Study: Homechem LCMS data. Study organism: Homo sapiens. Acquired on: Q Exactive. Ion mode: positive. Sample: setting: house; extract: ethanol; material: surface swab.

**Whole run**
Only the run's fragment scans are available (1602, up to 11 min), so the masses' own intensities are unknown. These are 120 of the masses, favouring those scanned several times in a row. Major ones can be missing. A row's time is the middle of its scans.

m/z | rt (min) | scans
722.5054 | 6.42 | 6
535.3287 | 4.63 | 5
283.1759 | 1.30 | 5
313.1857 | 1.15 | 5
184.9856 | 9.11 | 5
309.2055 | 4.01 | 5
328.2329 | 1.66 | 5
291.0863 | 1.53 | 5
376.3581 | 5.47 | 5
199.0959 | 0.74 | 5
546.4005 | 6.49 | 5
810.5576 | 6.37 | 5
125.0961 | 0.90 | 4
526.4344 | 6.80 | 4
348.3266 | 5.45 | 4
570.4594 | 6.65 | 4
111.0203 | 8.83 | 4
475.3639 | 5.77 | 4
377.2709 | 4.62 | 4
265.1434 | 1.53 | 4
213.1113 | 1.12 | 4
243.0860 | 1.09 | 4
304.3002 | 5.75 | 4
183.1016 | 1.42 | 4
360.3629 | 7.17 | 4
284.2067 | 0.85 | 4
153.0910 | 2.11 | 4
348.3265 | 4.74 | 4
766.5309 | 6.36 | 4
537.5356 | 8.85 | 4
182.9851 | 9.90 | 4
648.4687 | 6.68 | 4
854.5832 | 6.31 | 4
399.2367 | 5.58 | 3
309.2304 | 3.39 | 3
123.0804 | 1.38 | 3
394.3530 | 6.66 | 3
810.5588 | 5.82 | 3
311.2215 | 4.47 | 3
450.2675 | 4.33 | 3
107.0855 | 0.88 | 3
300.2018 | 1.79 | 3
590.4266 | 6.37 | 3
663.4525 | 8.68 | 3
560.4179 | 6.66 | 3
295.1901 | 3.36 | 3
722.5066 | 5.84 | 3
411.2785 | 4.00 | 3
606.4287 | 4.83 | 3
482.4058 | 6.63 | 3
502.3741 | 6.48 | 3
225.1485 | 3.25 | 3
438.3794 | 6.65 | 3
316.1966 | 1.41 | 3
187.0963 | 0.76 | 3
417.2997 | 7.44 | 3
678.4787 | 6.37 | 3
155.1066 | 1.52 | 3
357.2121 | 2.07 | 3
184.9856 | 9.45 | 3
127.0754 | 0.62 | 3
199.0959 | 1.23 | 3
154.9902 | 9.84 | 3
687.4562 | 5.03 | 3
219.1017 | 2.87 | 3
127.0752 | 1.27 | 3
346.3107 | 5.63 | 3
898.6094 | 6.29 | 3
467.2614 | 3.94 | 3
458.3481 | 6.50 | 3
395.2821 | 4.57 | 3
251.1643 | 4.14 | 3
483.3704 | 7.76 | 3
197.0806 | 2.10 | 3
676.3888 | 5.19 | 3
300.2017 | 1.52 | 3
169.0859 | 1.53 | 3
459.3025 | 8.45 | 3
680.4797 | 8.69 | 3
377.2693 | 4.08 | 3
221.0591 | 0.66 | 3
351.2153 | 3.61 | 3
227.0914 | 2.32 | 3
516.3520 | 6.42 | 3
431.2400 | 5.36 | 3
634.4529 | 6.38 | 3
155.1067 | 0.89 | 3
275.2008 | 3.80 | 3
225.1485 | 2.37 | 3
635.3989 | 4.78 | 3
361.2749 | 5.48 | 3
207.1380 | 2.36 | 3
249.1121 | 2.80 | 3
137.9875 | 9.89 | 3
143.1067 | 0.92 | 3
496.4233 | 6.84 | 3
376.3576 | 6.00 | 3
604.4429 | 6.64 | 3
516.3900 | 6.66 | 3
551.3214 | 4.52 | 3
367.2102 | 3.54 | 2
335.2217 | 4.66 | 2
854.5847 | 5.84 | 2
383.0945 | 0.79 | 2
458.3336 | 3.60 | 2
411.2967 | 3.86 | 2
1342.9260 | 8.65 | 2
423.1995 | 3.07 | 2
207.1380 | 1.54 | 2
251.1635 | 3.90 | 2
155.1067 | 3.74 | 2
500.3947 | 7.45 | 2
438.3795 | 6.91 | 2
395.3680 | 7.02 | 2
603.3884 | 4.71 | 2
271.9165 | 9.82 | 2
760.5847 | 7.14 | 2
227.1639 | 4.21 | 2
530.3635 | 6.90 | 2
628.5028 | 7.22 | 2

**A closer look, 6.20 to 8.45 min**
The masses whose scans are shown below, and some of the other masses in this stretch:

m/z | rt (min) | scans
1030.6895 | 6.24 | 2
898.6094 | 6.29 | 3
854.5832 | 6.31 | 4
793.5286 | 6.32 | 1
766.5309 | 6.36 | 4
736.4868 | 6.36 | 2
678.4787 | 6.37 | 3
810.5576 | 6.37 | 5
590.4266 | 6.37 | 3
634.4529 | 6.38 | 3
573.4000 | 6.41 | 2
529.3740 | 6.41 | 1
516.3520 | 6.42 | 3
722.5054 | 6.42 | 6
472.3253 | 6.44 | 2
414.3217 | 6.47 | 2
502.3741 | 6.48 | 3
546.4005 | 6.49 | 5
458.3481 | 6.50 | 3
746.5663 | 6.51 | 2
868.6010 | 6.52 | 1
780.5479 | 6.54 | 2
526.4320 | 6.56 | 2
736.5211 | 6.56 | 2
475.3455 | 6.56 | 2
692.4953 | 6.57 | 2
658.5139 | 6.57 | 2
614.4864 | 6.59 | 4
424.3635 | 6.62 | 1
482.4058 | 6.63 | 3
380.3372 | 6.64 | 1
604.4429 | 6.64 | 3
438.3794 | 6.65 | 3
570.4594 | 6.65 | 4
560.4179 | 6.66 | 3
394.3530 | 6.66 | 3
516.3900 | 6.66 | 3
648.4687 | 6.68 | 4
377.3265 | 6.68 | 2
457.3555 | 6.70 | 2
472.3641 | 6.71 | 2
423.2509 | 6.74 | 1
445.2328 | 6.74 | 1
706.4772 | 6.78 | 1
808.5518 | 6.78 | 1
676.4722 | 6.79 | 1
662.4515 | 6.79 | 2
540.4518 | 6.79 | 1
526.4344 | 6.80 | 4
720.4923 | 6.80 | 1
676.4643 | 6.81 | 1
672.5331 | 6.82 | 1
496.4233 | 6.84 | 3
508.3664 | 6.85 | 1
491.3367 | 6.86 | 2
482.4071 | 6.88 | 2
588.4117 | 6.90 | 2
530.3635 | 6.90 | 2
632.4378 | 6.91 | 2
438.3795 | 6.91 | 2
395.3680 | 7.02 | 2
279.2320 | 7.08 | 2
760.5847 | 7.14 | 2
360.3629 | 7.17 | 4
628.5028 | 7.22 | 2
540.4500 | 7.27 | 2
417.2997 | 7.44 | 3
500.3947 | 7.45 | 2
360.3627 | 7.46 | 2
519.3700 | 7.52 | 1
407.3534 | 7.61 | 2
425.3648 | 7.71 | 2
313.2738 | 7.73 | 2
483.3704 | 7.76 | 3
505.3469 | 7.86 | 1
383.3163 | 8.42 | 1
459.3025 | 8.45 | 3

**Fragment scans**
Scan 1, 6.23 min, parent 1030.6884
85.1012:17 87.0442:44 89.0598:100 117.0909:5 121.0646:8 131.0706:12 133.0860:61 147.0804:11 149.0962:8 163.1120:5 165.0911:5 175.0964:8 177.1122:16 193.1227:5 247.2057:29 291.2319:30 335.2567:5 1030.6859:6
Likely CCCCCCCCCc1ccc(OCCOCCOCCOCCOCCOCCOCCOCCOCCOCCOCCOCCOCCOCCOCCOCCOCCOCCO)cc1 (C51H96O19, [M+NH4]+). Confidence 0.74.
Annotated peaks: 85.1012 C6H13+ (piece *CCCCCC) | 87.0442 C4H7O2+ | 89.0598 C4H9O2+ (piece *CCOCCO) | 117.0909 C6H13O2+ | 121.0646 C8H9O+ | 131.0706 C6H11O3+ | 133.0860 C6H13O3+ (piece *CCOCCOCCO) | 147.0804 C10H11O+ | 149.0962 C10H13O+ | 163.1120 C11H15O+ | 165.0911 C10H13O2+ | 175.0964 C8H15O4+ | 177.1122 C8H17O4+ (piece *CCOCCOCCOCCO) | 193.1227 C12H17O2+ | 247.2057 C17H27O+ (piece *CCOc1ccc(CCCCCCCCC)cc1) | 291.2319 C19H31O2+ (piece *CCOCCOc1ccc(CCCCCCCCC)cc1) | 335.2567 C21H35O3+ (piece *CCOCCOCCOc1ccc(CCCCCCCCC)cc1) | 1030.6859 C51H100NO19+ precursor
Candidates for C51H96O19 [M+NH4]+, with the chance of each: 74% CCCCCCCCCc1ccc(OCCOCCOCCOCCOCCOCCOCCOCCOCCOCCOCCOCCOCCOCCOCCOCCOCCOCCO)cc1 | 26% not listed

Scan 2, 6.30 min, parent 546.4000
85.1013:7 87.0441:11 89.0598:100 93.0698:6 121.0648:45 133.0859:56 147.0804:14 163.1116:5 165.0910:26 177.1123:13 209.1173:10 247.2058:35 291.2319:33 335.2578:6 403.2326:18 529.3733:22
[M+NH4]+ of C29H52O8; a weak lead is CCCCCCCCCc1ccc(OCCOCCOCCOCCOCCOCCOCCO)cc1 or something close to it. Confidence 0.52.
Annotated peaks: 85.1013 C6H13+ | 87.0441 C4H7O2+ | 93.0698 C7H9+ | 121.0648 C8H9O+ | 147.0804 C10H11O+ | 163.1116 C11H15O+ | 165.0910 C10H13O2+ | 209.1173 C12H17O3+ | 247.2058 C17H27O+ | 291.2319 C19H31O2+ | 403.2326 C20H35O8+ | 529.3733 C29H53O8+ (loss of NH3)
Candidates for C29H52O8 [M+NH4]+, with the chance of each: 22% CCCCCCCCCc1ccc(OCCOCCOCCOCCOCCOCCOCCO)cc1 | 18% CCCCCCC(C)(C)c1ccc(OCCOCCOCCOCCOCCOCCOCCO)cc1 | 60% not listed

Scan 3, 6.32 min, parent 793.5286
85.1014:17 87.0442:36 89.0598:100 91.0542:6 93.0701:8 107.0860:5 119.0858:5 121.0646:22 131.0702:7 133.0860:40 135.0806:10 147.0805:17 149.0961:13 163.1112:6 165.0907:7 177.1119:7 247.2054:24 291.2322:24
[M+H]+ of C41H76O14; a weak lead is CCCCCCCCCc1ccc(OCCOCCOCCOCCOCCOCCOCCOCCOCCOCCOCCOCCOCCO)cc1 or something close to it. Confidence 0.52.
Annotated peaks: 85.1014 C6H13+ | 87.0442 C4H7O2+ | 89.0598 C4H9O2+ | 91.0542 C7H7+ | 93.0701 C7H9+ | 107.0860 C8H11+ | 119.0858 C9H11+ | 121.0646 C8H9O+ | 131.0702 C6H11O3+ | 133.0860 C6H13O3+ | 135.0806 C9H11O+ | 147.0805 C10H11O+ | 149.0961 C10H13O+ | 163.1112 C11H15O+ | 165.0907 C10H13O2+ | 177.1119 C8H17O4+ | 247.2054 C17H27O+ | 291.2322 C19H31O2+
Candidates for C41H76O14 [M+H]+, with the chance of each: 31% CCCCCCCCCc1ccc(OCCOCCOCCOCCOCCOCCOCCOCCOCCOCCOCCOCCOCCO)cc1 | 5% CCC(C)CCC(CC)c1ccc(OCCOCCOCCOCCOCCOCCOCCOCCOCCOCCOCCOCCOCCO)cc1 | 3% CCCCCCC(C)(C)c1ccc(OCCOCCOCCOCCOCCOCCOCCOCCOCCOCCOCCOCCOCCO)cc1 | 61% not listed

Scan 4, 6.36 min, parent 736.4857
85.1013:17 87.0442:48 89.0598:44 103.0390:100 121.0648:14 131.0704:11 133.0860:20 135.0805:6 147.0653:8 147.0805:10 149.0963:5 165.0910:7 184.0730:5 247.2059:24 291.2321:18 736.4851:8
C37H70NO13+; most likely C37H66O13 as [M+NH4]+. No structure assigned. Confidence 0.97.
Annotated peaks: 85.1013 C6H13+ | 87.0442 C4H7O2+ | 89.0598 C4H9O2+ | 103.0390 C4H7O3+ | 121.0648 C8H9O+ | 131.0704 C6H11O3+ | 133.0860 C6H13O3+ | 135.0805 C9H11O+ | 147.0653 C6H11O4+ | 147.0805 C10H11O+ | 149.0963 C10H13O+ | 165.0910 C10H13O2+ | 247.2059 C17H27O+ | 291.2321 C19H31O2+ | 736.4851 C37H70NO13+ precursor
Candidates for C37H66O13 [M+NH4]+, with the chance of each: 45% CCCCCCCCCc1ccc(OCCOCCOCCOCCOCCOCCOCCOCCOCCOCCOCC(=O)O)cc1 | 7% CCC(C)CCC(CC)c1ccc(OCCOCCOCCOCCOCCOCCOCCOCCOCCOCCOCC(=O)O)cc1 | 48% not listed

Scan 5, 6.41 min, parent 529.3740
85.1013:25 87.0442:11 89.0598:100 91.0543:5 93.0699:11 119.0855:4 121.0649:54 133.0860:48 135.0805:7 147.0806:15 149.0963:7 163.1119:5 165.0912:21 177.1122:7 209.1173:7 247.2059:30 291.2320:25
Appears at about the same time as scan 2, and together they fit one molecule, C29H52O8, as [M+NH4]+ there and [M+H]+ here. The ion is then C29H53O8+.
Annotated peaks: 85.1013 C6H13+ | 87.0442 C4H7O2+ | 91.0543 C7H7+ | 93.0699 C7H9+ | 119.0855 C9H11+ | 121.0649 C8H9O+ | 135.0805 C9H11O+ | 147.0806 C10H11O+ | 149.0963 C10H13O+ | 163.1119 C11H15O+ | 165.0912 C10H13O2+ | 209.1173 C12H17O3+ | 247.2059 C17H27O+ | 291.2320 C19H31O2+

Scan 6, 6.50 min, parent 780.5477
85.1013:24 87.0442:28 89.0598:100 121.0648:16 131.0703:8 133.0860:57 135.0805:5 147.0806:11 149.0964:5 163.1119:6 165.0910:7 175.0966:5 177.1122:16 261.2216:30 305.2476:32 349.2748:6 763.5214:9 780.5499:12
C40H78NO13+; most likely C40H74O13 as [M+NH4]+. No structure assigned. Confidence 0.90.
Annotated peaks: 85.1013 C6H13+ | 87.0442 C4H7O2+ | 89.0598 C4H9O2+ | 121.0648 C8H9O+ | 131.0703 C6H11O3+ | 133.0860 C6H13O3+ | 135.0805 C9H11O+ | 147.0806 C10H11O+ | 149.0964 C10H13O+ | 163.1119 C11H15O+ | 165.0910 C10H13O2+ | 175.0966 C8H15O4+ | 177.1122 C8H17O4+ | 261.2216 C18H29O+ | 305.2476 C20H33O2+ | 349.2748 C22H37O3+ | 763.5214 C40H75O13+ (loss of NH3) | 780.5499 C40H78NO13+ precursor
Candidates for C40H74O13 [M+NH4]+, with the chance of each: 13% CCCCCCCCCCc1ccc(OCCOCCOCCOCCOCCOCCOCCOCCOCCOCCOCCOCCO)cc1 (in silico) | 87% not listed

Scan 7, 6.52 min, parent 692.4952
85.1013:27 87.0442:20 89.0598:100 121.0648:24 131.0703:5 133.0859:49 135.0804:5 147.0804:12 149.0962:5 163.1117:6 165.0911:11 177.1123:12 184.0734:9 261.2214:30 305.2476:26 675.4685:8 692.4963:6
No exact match. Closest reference: Nonoxynol-9, CCCCCCCCCc1ccc(OCCOCCOCCOCCOCCOCCOCCOCCOCCO)cc1 ([M+NH4]+ 634.4525), shifted by +58.0419 (+C3H6O). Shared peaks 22, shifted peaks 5. So [M+NH4]+ of C36H66O11. The formula is firmer than the structure.
Annotated peaks: 85.1013 C6H13+ | 87.0442 C4H7O2+ | 89.0598 C4H9O2+ | 121.0648 C8H9O+ | 131.0703 C6H11O3+ | 133.0859 C6H13O3+ | 135.0804 C9H11O+ | 147.0804 C10H11O+ | 149.0962 C10H13O+ | 163.1117 C11H15O+ | 165.0911 C10H13O2+ | 177.1123 C8H17O4+ | 305.2476 C20H33O2+ | 675.4685 C36H67O11+ (loss of NH3) | 692.4963 C36H70NO11+ precursor

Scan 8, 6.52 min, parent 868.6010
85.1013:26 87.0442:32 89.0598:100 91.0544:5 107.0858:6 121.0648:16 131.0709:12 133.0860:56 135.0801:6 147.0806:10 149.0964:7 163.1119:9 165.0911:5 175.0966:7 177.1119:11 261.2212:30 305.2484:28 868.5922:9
Tentative composition C44H86NO15+. Confidence 0.59.
Annotated peaks: 85.1013 C6H13+ | 87.0442 C4H7O2+ | 89.0598 C4H9O2+ | 91.0544 C7H7+ | 107.0858 C8H11+ | 121.0648 C8H9O+ | 131.0709 C6H11O3+ | 133.0860 C6H13O3+ | 135.0801 C9H11O+ | 147.0806 C10H11O+ | 149.0964 C10H13O+ | 163.1119 C11H15O+ | 165.0911 C10H13O2+ | 175.0966 C8H15O4+ | 177.1119 C8H17O4+ | 261.2212 C18H29O+ | 305.2484 C20H33O2+ | 868.5922 C44H86NO15+ precursor
Candidates for C44H82O15 [M+NH4]+, with the chance of each: 22% CCCCCCCCCCc1ccc(OCCOCCOCCOCCOCCOCCOCCOCCOCCOCCOCCOCCOCCOCCO)cc1 (in silico) | 78% not listed

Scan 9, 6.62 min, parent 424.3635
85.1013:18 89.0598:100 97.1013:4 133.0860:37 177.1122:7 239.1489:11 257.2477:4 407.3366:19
Likely Laureth-5, CCCCCCCCCCCCOCCOCCOCCOCCOCCO or a close isomer (C22H46O6, [M+NH4]+). Confidence 0.82.
Annotated peaks: 85.1013 C6H13+ | 97.1013 C7H13+ | 239.1489 C10H23O6+ | 407.3366 C22H47O6+ (loss of NH3)

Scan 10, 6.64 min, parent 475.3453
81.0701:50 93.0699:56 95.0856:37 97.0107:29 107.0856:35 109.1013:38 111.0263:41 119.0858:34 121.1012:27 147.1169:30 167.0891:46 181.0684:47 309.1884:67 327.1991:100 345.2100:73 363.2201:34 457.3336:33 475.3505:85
Mass differences fit H2O to 457.3336. Low-mass fragments fit 147.1169 C11H15+, 121.1012 C9H13+, 119.0858 C9H11+, 109.1013 C8H13+, 107.0856 C8H11+, 95.0856 C7H11+, 93.0699 C7H9+, 81.0701 C6H9+. Tentative formulas, best first: C26H51O5S+, score 0.33.

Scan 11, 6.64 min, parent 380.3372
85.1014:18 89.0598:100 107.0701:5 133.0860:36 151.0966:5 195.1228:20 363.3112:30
Likely 3,6,9,12-Tetraoxatetracosan-1-ol, CCCCCCCCCCCCOCCOCCOCCOCCO or a close isomer (C20H42O5, [M+NH4]+). Confidence 0.82.
Annotated peaks: 85.1014 C6H13+ | 107.0701 C4H11O3+ | 151.0966 C6H15O4+ | 195.1228 C8H19O5+ | 363.3112 C20H43O5+ (loss of NH3)

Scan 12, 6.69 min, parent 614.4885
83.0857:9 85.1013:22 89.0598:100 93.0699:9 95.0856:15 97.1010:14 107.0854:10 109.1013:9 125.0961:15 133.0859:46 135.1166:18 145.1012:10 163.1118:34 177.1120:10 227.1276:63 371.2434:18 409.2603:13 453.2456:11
Low-mass fragments fit 163.1118 C11H15O+, 145.1012 C11H13+, 135.1166 C10H15+, 133.0859 C6H13O3+, 125.0961 C8H13O+, 109.1013 C8H13+, 107.0854 C8H11+, 97.1010 C7H13+, 95.0856 C7H11+, 93.0699 C7H9+, 89.0598 C4H9O2+, 85.1013 C6H13+, 83.0857 C6H11+. Possible markers: 133.0859 (polyethylene glycol unit), 89.0598 (polyethylene glycol unit).

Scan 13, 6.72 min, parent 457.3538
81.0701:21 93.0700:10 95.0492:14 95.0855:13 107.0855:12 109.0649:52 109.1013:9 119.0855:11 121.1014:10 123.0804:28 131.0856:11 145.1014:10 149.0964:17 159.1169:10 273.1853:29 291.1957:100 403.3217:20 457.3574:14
Mass differences fit 3 H2O to 403.3217. Low-mass fragments fit 159.1169 C12H15+, 149.0964 C10H13O+, 145.1014 C11H13+, 131.0856 C10H11+, 123.0804 C8H11O+, 121.1014 C9H13+, 119.0855 C9H11+, 109.1013 C8H13+, 109.0649 C7H9O+, 107.0855 C8H11+, 95.0855 C7H11+, 95.0492 C6H7O+, 93.0700 C7H9+, 81.0701 C6H9+. Tentative formulas, best first: C27H45N4O2+, score 0.29.

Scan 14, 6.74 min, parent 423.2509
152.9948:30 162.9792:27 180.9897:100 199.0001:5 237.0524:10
Tentatively dibutyl 2-dibutoxyphosphorylbutanedioate, CCCCOC(=O)CC(C(=O)OCCCC)P(=O)(OCCCC)OCCCC (C20H39O7P, [M+H]+). Confidence 0.63.
Annotated peaks: 152.9948 C3H6O5P+ | 162.9792 C4H4O5P+ | 180.9897 C4H6O6P+ | 199.0001 C4H8O7P+ | 237.0524 C8H14O6P+
Candidates for C20H39O7P [M+H]+, with the chance of each: 63% dibutyl 2-dibutoxyphosphorylbutanedioate, CCCCOC(=O)CC(C(=O)OCCCC)P(=O)(OCCCC)OCCCC | 37% not listed

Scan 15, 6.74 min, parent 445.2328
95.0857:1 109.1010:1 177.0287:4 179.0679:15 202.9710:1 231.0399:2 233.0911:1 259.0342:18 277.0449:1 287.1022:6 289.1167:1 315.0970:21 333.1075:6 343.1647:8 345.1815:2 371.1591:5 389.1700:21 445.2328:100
Elutes with scan 14, and the two masses fit one molecule, C20H39O7P, as [M+H]+ there and [M+Na]+ here. Tentatively dibutyl 2-dibutoxyphosphorylbutanedioate, CCCCOC(=O)CC(C(=O)OCCCC)P(=O)(OCCCC)OCCCC (C20H39O7P, [M+Na]+). Confidence 0.54.
Annotated peaks: 95.0857 C7H11+ | 109.1010 C8H13+ | 177.0287 C4H11NaO4P+ | 179.0679 C8H12NaO3+ | 202.9710 C4H5NaO6P+ | 231.0399 C7H13NaO5P+ | 233.0911 C8H19NaO4P+ | 259.0342 C8H13NaO6P+ | 277.0449 C8H15NaO7P+ | 287.1022 C11H21NaO5P+ | 289.1167 C11H23NaO5P+ | 315.0970 C12H21NaO6P+ | 333.1075 C12H23NaO7P+ | 343.1647 C15H29NaO5P+ | 371.1591 C16H29NaO6P+ (loss of C4H10O) | 389.1700 C16H31NaO7P+ (loss of C4H8) | 445.2328 C20H39NaO7P+ precursor
Candidates for C20H39O7P [M+Na]+, with the chance of each: 54% dibutyl 2-dibutoxyphosphorylbutanedioate, CCCCOC(=O)CC(C(=O)OCCCC)P(=O)(OCCCC)OCCCC | 6% CC(C)COC(=O)CC(C(=O)OCC(C)C)P(=O)(OCC(C)C)OCC(C)C (in silico) | 40% not listed

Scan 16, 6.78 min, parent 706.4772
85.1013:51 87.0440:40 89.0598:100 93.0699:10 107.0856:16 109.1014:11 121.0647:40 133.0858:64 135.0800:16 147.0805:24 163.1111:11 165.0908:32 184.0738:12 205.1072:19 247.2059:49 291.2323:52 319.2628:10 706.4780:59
C36H68NO12+; most likely C36H64O12 as [M+NH4]+. No structure assigned. Confidence 0.89.
Annotated peaks: 85.1013 C6H13+ | 87.0440 C4H7O2+ | 89.0598 C4H9O2+ | 93.0699 C7H9+ | 107.0856 C8H11+ | 109.1014 C8H13+ | 121.0647 C8H9O+ | 133.0858 C6H13O3+ | 135.0800 C9H11O+ | 147.0805 C10H11O+ | 163.1111 C11H15O+ | 165.0908 C10H13O2+ | 205.1072 C9H17O5+ | 247.2059 C17H27O+ | 291.2323 C19H31O2+ | 319.2628 C21H35O2+ | 706.4780 C36H68NO12+ precursor
Candidates for C36H64O12 [M+NH4]+, with the chance of each: 25% CCCCCCCCCc1ccc(OCCOCCOCCOCCOCCOCCOCCOCCOCCOCCC(=O)O)cc1 | 4% CCCCCCCCCc1ccc(OCCOCCOCCOCCOCCOCCOCCOCCOCCOCC(=O)OC)cc1 | 71% not listed

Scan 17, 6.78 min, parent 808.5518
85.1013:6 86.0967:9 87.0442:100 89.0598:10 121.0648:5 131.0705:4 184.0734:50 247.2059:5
Low-mass fragments fit 121.0648 C8H9O+, 89.0598 C4H9O2+, 87.0442 C4H7O2+, 86.0967 C5H12N+, 85.1013 C6H13+.

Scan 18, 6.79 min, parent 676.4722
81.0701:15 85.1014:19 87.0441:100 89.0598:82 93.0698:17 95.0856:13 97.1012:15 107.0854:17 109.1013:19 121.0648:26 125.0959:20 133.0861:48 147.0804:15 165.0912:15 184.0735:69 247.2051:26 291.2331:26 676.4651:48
Low-mass fragments fit 133.0861 C6H13O3+, 121.0648 C8H9O+, 109.1013 C8H13+, 107.0854 C8H11+, 97.1012 C7H13+, 95.0856 C7H11+, 93.0698 C7H9+, 89.0598 C4H9O2+, 87.0441 C4H7O2+, 85.1014 C6H13+, 81.0701 C6H9+. Possible markers: 133.0861 (polyethylene glycol unit), 89.0598 (polyethylene glycol unit).

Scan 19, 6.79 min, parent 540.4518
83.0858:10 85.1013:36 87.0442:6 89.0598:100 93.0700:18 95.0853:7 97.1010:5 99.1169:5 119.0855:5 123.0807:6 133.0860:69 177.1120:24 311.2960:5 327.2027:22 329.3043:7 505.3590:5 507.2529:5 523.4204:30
Low-mass fragments fit 133.0860 C6H13O3+, 123.0807 C8H11O+, 119.0855 C9H11+, 99.1169 C7H15+, 97.1010 C7H13+, 95.0853 C7H11+, 93.0700 C7H9+, 89.0598 C4H9O2+, 87.0442 C4H7O2+, 85.1013 C6H13+, 83.0858 C6H11+. Possible markers: 133.0860 (polyethylene glycol unit), 89.0598 (polyethylene glycol unit).

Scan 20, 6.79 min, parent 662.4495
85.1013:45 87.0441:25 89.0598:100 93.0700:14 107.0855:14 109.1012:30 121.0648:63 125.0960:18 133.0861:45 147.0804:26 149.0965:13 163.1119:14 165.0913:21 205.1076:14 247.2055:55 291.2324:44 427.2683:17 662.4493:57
C34H64NO11+; most likely C34H60O11 as [M+NH4]+. No structure assigned. A better scan would help confirm this. Confidence 0.87.
Annotated peaks: 85.1013 C6H13+ | 87.0441 C4H7O2+ | 89.0598 C4H9O2+ | 93.0700 C7H9+ | 107.0855 C8H11+ | 109.1012 C8H13+ | 121.0648 C8H9O+ | 125.0960 C8H13O+ | 133.0861 C6H13O3+ | 147.0804 C10H11O+ | 149.0965 C10H13O+ | 163.1119 C11H15O+ | 165.0913 C10H13O2+ | 205.1076 C9H17O5+ | 247.2055 C17H27O+ | 291.2324 C19H31O2+ | 427.2683 C23H39O7+ | 662.4493 C34H64NO11+ precursor
Candidates for C34H60O11 [M+NH4]+, with the chance of each: 45% CCCCCCCCCc1ccc(OCCOCCOCCOCCOCCOCCOCCOCCOCCC(=O)O)cc1 | 4% CCCCCCCCCc1ccc(OCCOCCOCCOCCOCCOCCOCCOCCOCC(=O)OC)cc1 | 3% CCCCCCCCc1ccc(OCCOCCOCCOCCOCCOCCOCCOCCOCCOCC=O)cc1 | 48% not listed

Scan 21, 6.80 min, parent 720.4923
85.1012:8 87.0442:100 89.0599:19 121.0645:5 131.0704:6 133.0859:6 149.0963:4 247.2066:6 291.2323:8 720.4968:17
Likely CCCCCCCCCc1ccc(OCCOCCOCCOCCOCCOCCOCCOCCOCCOCCOC(C)=O)cc1 (C37H66O12, [M+NH4]+). Confidence 0.72.
Annotated peaks: 85.1012 C6H13+ (piece *CCCCCC) | 87.0442 C4H7O2+ (piece *CCOC(C)=O) | 89.0599 C4H9O2+ (piece *CCOC(C)=O) | 121.0645 C8H9O+ | 131.0704 C6H11O3+ (piece *CCOCCOC(C)=O) | 133.0859 C6H13O3+ (piece *CCOCCOC(C)=O) | 149.0963 C10H13O+ | 247.2066 C17H27O+ (piece *CCOc1ccc(CCCCCCCCC)cc1) | 291.2323 C19H31O2+ (piece *CCOCCOc1ccc(CCCCCCCCC)cc1) | 720.4968 C37H70NO12+ precursor
Candidates for C37H66O12 [M+NH4]+, with the chance of each: 72% CCCCCCCCCc1ccc(OCCOCCOCCOCCOCCOCCOCCOCCOCCOCCOC(C)=O)cc1 | 28% not listed

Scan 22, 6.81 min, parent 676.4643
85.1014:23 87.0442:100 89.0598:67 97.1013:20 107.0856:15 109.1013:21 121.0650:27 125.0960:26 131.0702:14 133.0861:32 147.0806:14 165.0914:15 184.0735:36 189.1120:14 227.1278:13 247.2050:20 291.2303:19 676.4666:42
Low-mass fragments fit 133.0861 C6H13O3+, 121.0650 C8H9O+, 109.1013 C8H13+, 107.0856 C8H11+, 97.1013 C7H13+, 89.0598 C4H9O2+, 87.0442 C4H7O2+, 85.1014 C6H13+. Possible markers: 133.0861 (polyethylene glycol unit), 89.0598 (polyethylene glycol unit).

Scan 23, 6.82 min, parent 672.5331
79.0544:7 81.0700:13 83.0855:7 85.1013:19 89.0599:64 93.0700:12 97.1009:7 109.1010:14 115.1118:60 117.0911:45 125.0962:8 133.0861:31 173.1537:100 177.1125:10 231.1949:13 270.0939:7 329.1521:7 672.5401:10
Low-mass fragments fit 173.1537 C10H21O2+, 133.0861 C6H13O3+, 125.0962 C8H13O+, 117.0911 C6H13O2+, 115.1118 C7H15O+, 109.1010 C8H13+, 97.1009 C7H13+, 93.0700 C7H9+, 89.0599 C4H9O2+, 85.1013 C6H13+, 83.0855 C6H11+, 81.0700 C6H9+, 79.0544 C6H7+. Possible markers: 133.0861 (polyethylene glycol unit), 89.0599 (polyethylene glycol unit).

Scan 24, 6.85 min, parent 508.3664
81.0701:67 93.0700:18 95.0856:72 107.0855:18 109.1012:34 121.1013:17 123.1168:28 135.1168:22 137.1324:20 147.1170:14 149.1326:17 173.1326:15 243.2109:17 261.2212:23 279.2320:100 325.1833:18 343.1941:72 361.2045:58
C26H54NO6S+; most likely C26H50O6S as [M+NH4]+. No structure assigned. Confidence 0.81.
Annotated peaks: 81.0701 C6H9+ | 93.0700 C7H9+ | 95.0856 C7H11+ | 107.0855 C8H11+ | 109.1012 C8H13+ | 121.1013 C9H13+ | 123.1168 C9H15+ | 135.1168 C10H15+ | 137.1324 C10H17+ | 147.1170 C11H15+ | 149.1326 C11H17+ | 173.1326 C13H17+ | 243.2109 C18H27+ | 261.2212 C18H29O+ | 279.2320 C18H31O2+

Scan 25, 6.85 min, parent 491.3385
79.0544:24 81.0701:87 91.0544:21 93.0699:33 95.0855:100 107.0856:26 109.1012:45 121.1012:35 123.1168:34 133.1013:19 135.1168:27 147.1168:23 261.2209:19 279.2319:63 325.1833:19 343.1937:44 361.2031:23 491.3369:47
Tentative composition C26H51O6S+. Another ion of the same compound would help confirm this. Confidence 0.55.
Annotated peaks: 79.0544 C6H7+ | 81.0701 C6H9+ | 91.0544 C7H7+ | 93.0699 C7H9+ | 95.0855 C7H11+ | 107.0856 C8H11+ | 109.1012 C8H13+ | 121.1012 C9H13+ | 123.1168 C9H15+ | 133.1013 C10H13+ | 135.1168 C10H15+ | 147.1168 C11H15+ | 261.2209 C18H29O+ | 279.2319 C18H31O2+ | 361.2031 C18H33O5S+ | 491.3369 C26H51O6S+ precursor

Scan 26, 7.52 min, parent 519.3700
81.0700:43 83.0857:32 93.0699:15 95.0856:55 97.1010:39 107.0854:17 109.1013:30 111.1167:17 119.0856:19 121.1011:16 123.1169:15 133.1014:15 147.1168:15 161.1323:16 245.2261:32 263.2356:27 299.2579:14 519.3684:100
Low-mass fragments fit 161.1323 C12H17+, 147.1168 C11H15+, 133.1014 C10H13+, 123.1169 C9H15+, 121.1011 C9H13+, 119.0856 C9H11+, 111.1167 C8H15+, 109.1013 C8H13+, 107.0854 C8H11+, 97.1010 C7H13+, 95.0856 C7H11+, 93.0699 C7H9+, 83.0857 C6H11+, 81.0700 C6H9+. Tentative formulas, best first: C31H51O6+, score 0.34. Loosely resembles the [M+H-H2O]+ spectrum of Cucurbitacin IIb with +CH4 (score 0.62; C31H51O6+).

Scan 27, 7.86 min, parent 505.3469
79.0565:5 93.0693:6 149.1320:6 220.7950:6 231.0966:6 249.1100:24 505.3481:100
Low-mass fragments fit 149.1320 C11H17+, 93.0693 C7H9+.

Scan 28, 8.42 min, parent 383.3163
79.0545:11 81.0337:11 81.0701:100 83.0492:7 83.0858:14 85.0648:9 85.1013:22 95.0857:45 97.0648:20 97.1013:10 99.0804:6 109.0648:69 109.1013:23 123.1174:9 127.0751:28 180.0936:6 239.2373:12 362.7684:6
Tentative composition C23H43O4+. Confidence 0.72.
Annotated peaks: 79.0545 C6H7+ | 81.0337 C5H5O+ | 81.0701 C6H9+ | 83.0492 C5H7O+ | 83.0858 C6H11+ | 85.0648 C5H9O+ | 85.1013 C6H13+ | 95.0857 C7H11+ | 97.0648 C6H9O+ | 97.1013 C7H13+ | 99.0804 C6H11O+ | 109.0648 C7H9O+ | 109.1013 C8H13+ | 123.1174 C9H15+ | 127.0751 C7H11O2+ | 239.2373 C16H31O+

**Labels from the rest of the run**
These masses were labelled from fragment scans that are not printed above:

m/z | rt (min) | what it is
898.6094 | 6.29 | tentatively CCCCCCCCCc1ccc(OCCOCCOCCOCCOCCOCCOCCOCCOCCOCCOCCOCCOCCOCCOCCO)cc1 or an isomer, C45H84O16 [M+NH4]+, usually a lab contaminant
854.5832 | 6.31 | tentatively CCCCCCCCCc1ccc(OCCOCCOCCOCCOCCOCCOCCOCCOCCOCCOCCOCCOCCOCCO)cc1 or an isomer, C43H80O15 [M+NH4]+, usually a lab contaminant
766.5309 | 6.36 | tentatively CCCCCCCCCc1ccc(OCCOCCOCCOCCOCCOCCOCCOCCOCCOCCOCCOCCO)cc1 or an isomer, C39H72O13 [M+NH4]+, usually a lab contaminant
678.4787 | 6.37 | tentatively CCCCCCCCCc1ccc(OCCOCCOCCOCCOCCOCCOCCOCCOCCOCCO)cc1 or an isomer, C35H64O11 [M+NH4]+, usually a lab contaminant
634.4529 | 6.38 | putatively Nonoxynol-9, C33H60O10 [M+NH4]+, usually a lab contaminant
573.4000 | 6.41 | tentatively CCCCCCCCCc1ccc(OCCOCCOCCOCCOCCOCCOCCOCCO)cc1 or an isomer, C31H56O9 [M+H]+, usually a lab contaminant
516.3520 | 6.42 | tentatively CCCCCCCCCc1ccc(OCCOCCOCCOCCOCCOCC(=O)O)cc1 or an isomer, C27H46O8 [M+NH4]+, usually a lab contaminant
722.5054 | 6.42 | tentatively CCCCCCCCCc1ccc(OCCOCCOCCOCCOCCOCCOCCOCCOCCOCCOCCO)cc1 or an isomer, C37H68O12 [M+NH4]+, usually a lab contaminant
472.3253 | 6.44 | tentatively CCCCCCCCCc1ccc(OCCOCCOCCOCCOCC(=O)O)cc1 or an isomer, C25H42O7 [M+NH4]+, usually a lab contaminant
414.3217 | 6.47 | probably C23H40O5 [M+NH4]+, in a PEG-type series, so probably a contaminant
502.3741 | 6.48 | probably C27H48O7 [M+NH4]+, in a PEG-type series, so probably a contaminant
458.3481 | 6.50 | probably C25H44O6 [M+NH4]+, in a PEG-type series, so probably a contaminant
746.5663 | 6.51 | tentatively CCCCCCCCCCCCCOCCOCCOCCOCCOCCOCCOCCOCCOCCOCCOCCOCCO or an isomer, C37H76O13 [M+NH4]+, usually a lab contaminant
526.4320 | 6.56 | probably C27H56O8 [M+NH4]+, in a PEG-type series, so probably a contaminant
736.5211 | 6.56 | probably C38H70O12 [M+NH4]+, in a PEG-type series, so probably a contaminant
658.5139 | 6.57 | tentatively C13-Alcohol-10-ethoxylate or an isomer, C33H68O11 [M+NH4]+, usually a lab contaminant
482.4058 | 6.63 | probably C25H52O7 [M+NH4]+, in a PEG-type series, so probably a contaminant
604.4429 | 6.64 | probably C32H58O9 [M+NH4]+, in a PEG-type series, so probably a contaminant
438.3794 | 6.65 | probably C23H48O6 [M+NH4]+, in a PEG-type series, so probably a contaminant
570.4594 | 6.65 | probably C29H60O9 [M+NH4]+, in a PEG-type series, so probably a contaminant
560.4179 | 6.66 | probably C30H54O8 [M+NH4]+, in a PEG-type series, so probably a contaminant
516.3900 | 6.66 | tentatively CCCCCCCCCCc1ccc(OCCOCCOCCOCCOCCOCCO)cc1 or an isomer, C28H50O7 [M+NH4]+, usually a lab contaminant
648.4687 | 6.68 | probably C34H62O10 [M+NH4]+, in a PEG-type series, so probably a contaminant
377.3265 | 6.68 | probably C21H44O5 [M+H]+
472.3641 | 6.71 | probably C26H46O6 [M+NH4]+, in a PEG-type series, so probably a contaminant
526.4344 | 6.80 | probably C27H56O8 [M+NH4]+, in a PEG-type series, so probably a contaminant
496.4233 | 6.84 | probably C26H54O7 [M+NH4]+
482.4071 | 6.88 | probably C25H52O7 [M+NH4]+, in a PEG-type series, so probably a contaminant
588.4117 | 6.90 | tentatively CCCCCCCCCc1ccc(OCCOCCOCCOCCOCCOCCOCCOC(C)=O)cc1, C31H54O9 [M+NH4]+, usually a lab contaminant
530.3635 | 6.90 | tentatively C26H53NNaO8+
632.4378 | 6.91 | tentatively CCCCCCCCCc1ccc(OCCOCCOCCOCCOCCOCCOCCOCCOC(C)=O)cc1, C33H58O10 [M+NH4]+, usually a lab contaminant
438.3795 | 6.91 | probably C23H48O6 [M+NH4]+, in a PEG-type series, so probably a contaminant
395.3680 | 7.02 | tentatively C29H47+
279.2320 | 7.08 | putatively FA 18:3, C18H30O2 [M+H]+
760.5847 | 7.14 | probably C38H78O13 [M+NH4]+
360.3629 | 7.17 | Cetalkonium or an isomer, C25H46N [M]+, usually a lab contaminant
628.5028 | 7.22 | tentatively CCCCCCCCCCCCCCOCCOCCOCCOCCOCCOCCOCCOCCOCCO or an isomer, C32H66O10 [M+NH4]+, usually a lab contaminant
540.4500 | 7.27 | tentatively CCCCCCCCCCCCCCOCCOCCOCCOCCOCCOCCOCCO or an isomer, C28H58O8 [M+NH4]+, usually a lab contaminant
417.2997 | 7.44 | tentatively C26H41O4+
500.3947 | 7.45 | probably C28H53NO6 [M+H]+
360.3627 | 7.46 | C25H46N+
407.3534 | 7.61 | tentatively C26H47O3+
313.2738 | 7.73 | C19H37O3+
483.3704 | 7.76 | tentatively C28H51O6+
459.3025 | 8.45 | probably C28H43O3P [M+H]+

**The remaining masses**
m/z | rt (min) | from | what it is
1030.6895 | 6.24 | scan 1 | likely CCCCCCCCCc1ccc(OCCOCCOCCOCCOCCOCCOCCOCCOCCOCCOCCOCCOCCOCCOCCOCCOCCOCCO)cc1, C51H96O19 [M+NH4]+, usually a lab contaminant
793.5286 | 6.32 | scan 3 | tentatively CCCCCCCCCc1ccc(OCCOCCOCCOCCOCCOCCOCCOCCOCCOCCOCCOCCOCCO)cc1 or an isomer, C41H76O14 [M+H]+, usually a lab contaminant
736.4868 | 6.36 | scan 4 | probably C37H66O13 [M+NH4]+
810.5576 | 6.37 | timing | probably [M+NH4]+ of the molecule that gives 793.5286 (C41H76O14), usually a lab contaminant
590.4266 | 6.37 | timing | probably [M+NH4]+ of the molecule that gives 573.4000 (tentatively CCCCCCCCCc1ccc(OCCOCCOCCOCCOCCOCCOCCOCCO)cc1 or an isomer), usually a lab contaminant
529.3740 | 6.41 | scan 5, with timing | probably [M+H]+ of the molecule that gives 546.4005 (tentatively CCCCCCCCCc1ccc(OCCOCCOCCOCCOCCOCCOCCO)cc1 or an isomer), usually a lab contaminant
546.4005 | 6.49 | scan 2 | tentatively CCCCCCCCCc1ccc(OCCOCCOCCOCCOCCOCCOCCO)cc1 or an isomer, C29H52O8 [M+NH4]+, usually a lab contaminant
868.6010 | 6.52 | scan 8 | tentatively C44H86NO15+, in a PEG-type series, so probably a contaminant
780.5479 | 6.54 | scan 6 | probably C40H74O13 [M+NH4]+, in a PEG-type series, so probably a contaminant
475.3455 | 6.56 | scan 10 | unknown
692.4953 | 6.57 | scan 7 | probably C36H66O11 [M+NH4]+, in a PEG-type series, so probably a contaminant
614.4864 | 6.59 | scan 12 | unknown
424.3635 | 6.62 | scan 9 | likely Laureth-5 or an isomer, C22H46O6 [M+NH4]+, usually a lab contaminant
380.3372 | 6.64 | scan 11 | likely 3,6,9,12-Tetraoxatetracosan-1-ol or an isomer, C20H42O5 [M+NH4]+, usually a lab contaminant
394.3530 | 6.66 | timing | probably [M+NH4]+ of the molecule that gives 377.3265 (C21H44O5)
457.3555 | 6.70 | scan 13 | unknown
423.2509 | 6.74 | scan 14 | tentatively dibutyl 2-dibutoxyphosphorylbutanedioate, C20H39O7P [M+H]+, usually a lab contaminant
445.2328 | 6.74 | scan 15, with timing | probably [M+Na]+ of the molecule that gives 423.2509 (tentatively dibutyl 2-dibutoxyphosphorylbutanedioate), usually a lab contaminant
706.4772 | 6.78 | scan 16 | probably C36H64O12 [M+NH4]+
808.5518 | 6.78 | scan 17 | unknown
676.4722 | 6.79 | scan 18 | unknown
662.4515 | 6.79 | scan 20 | probably C34H60O11 [M+NH4]+
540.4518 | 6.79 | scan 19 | unknown
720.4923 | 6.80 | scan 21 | likely CCCCCCCCCc1ccc(OCCOCCOCCOCCOCCOCCOCCOCCOCCOCCOC(C)=O)cc1, C37H66O12 [M+NH4]+, usually a lab contaminant
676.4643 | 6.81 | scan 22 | unknown
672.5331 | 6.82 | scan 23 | unknown
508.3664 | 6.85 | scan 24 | probably C26H50O6S [M+NH4]+
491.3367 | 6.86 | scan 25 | tentatively C26H51O6S+
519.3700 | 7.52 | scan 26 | unknown
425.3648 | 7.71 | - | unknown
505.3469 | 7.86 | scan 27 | unknown
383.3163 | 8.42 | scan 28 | tentatively C23H43O4+

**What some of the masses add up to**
- At 6.32 min, 2 masses probably come from one molecule, tentatively CCCCCCCCCc1ccc(OCCOCCOCCOCCOCCOCCOCCOCCOCCOCCOCCOCCOCCO)cc1 or an isomer (C41H76O14), usually a lab contaminant: 793.5286 [M+H]+ and 810.5576 [M+NH4]+.
- At 6.41 min, 2 masses probably come from one molecule, tentatively CCCCCCCCCc1ccc(OCCOCCOCCOCCOCCOCCOCCOCCO)cc1 or an isomer (C31H56O9), usually a lab contaminant: 573.4000 [M+H]+ and 590.4266 [M+NH4]+.
- At 6.49 min, 2 masses probably come from one molecule, tentatively CCCCCCCCCc1ccc(OCCOCCOCCOCCOCCOCCOCCO)cc1 or an isomer (C29H52O8), usually a lab contaminant: 546.4005 [M+NH4]+ and 529.3740 [M+H]+.
- At 6.68 min, 2 masses probably come from one molecule, C21H44O5: 377.3265 [M+H]+ and 394.3530 [M+NH4]+.
- At 6.74 min, 2 masses probably come from one molecule, tentatively dibutyl 2-dibutoxyphosphorylbutanedioate (C20H39O7P), usually a lab contaminant: 423.2509 [M+H]+ and 445.2328 [M+Na]+.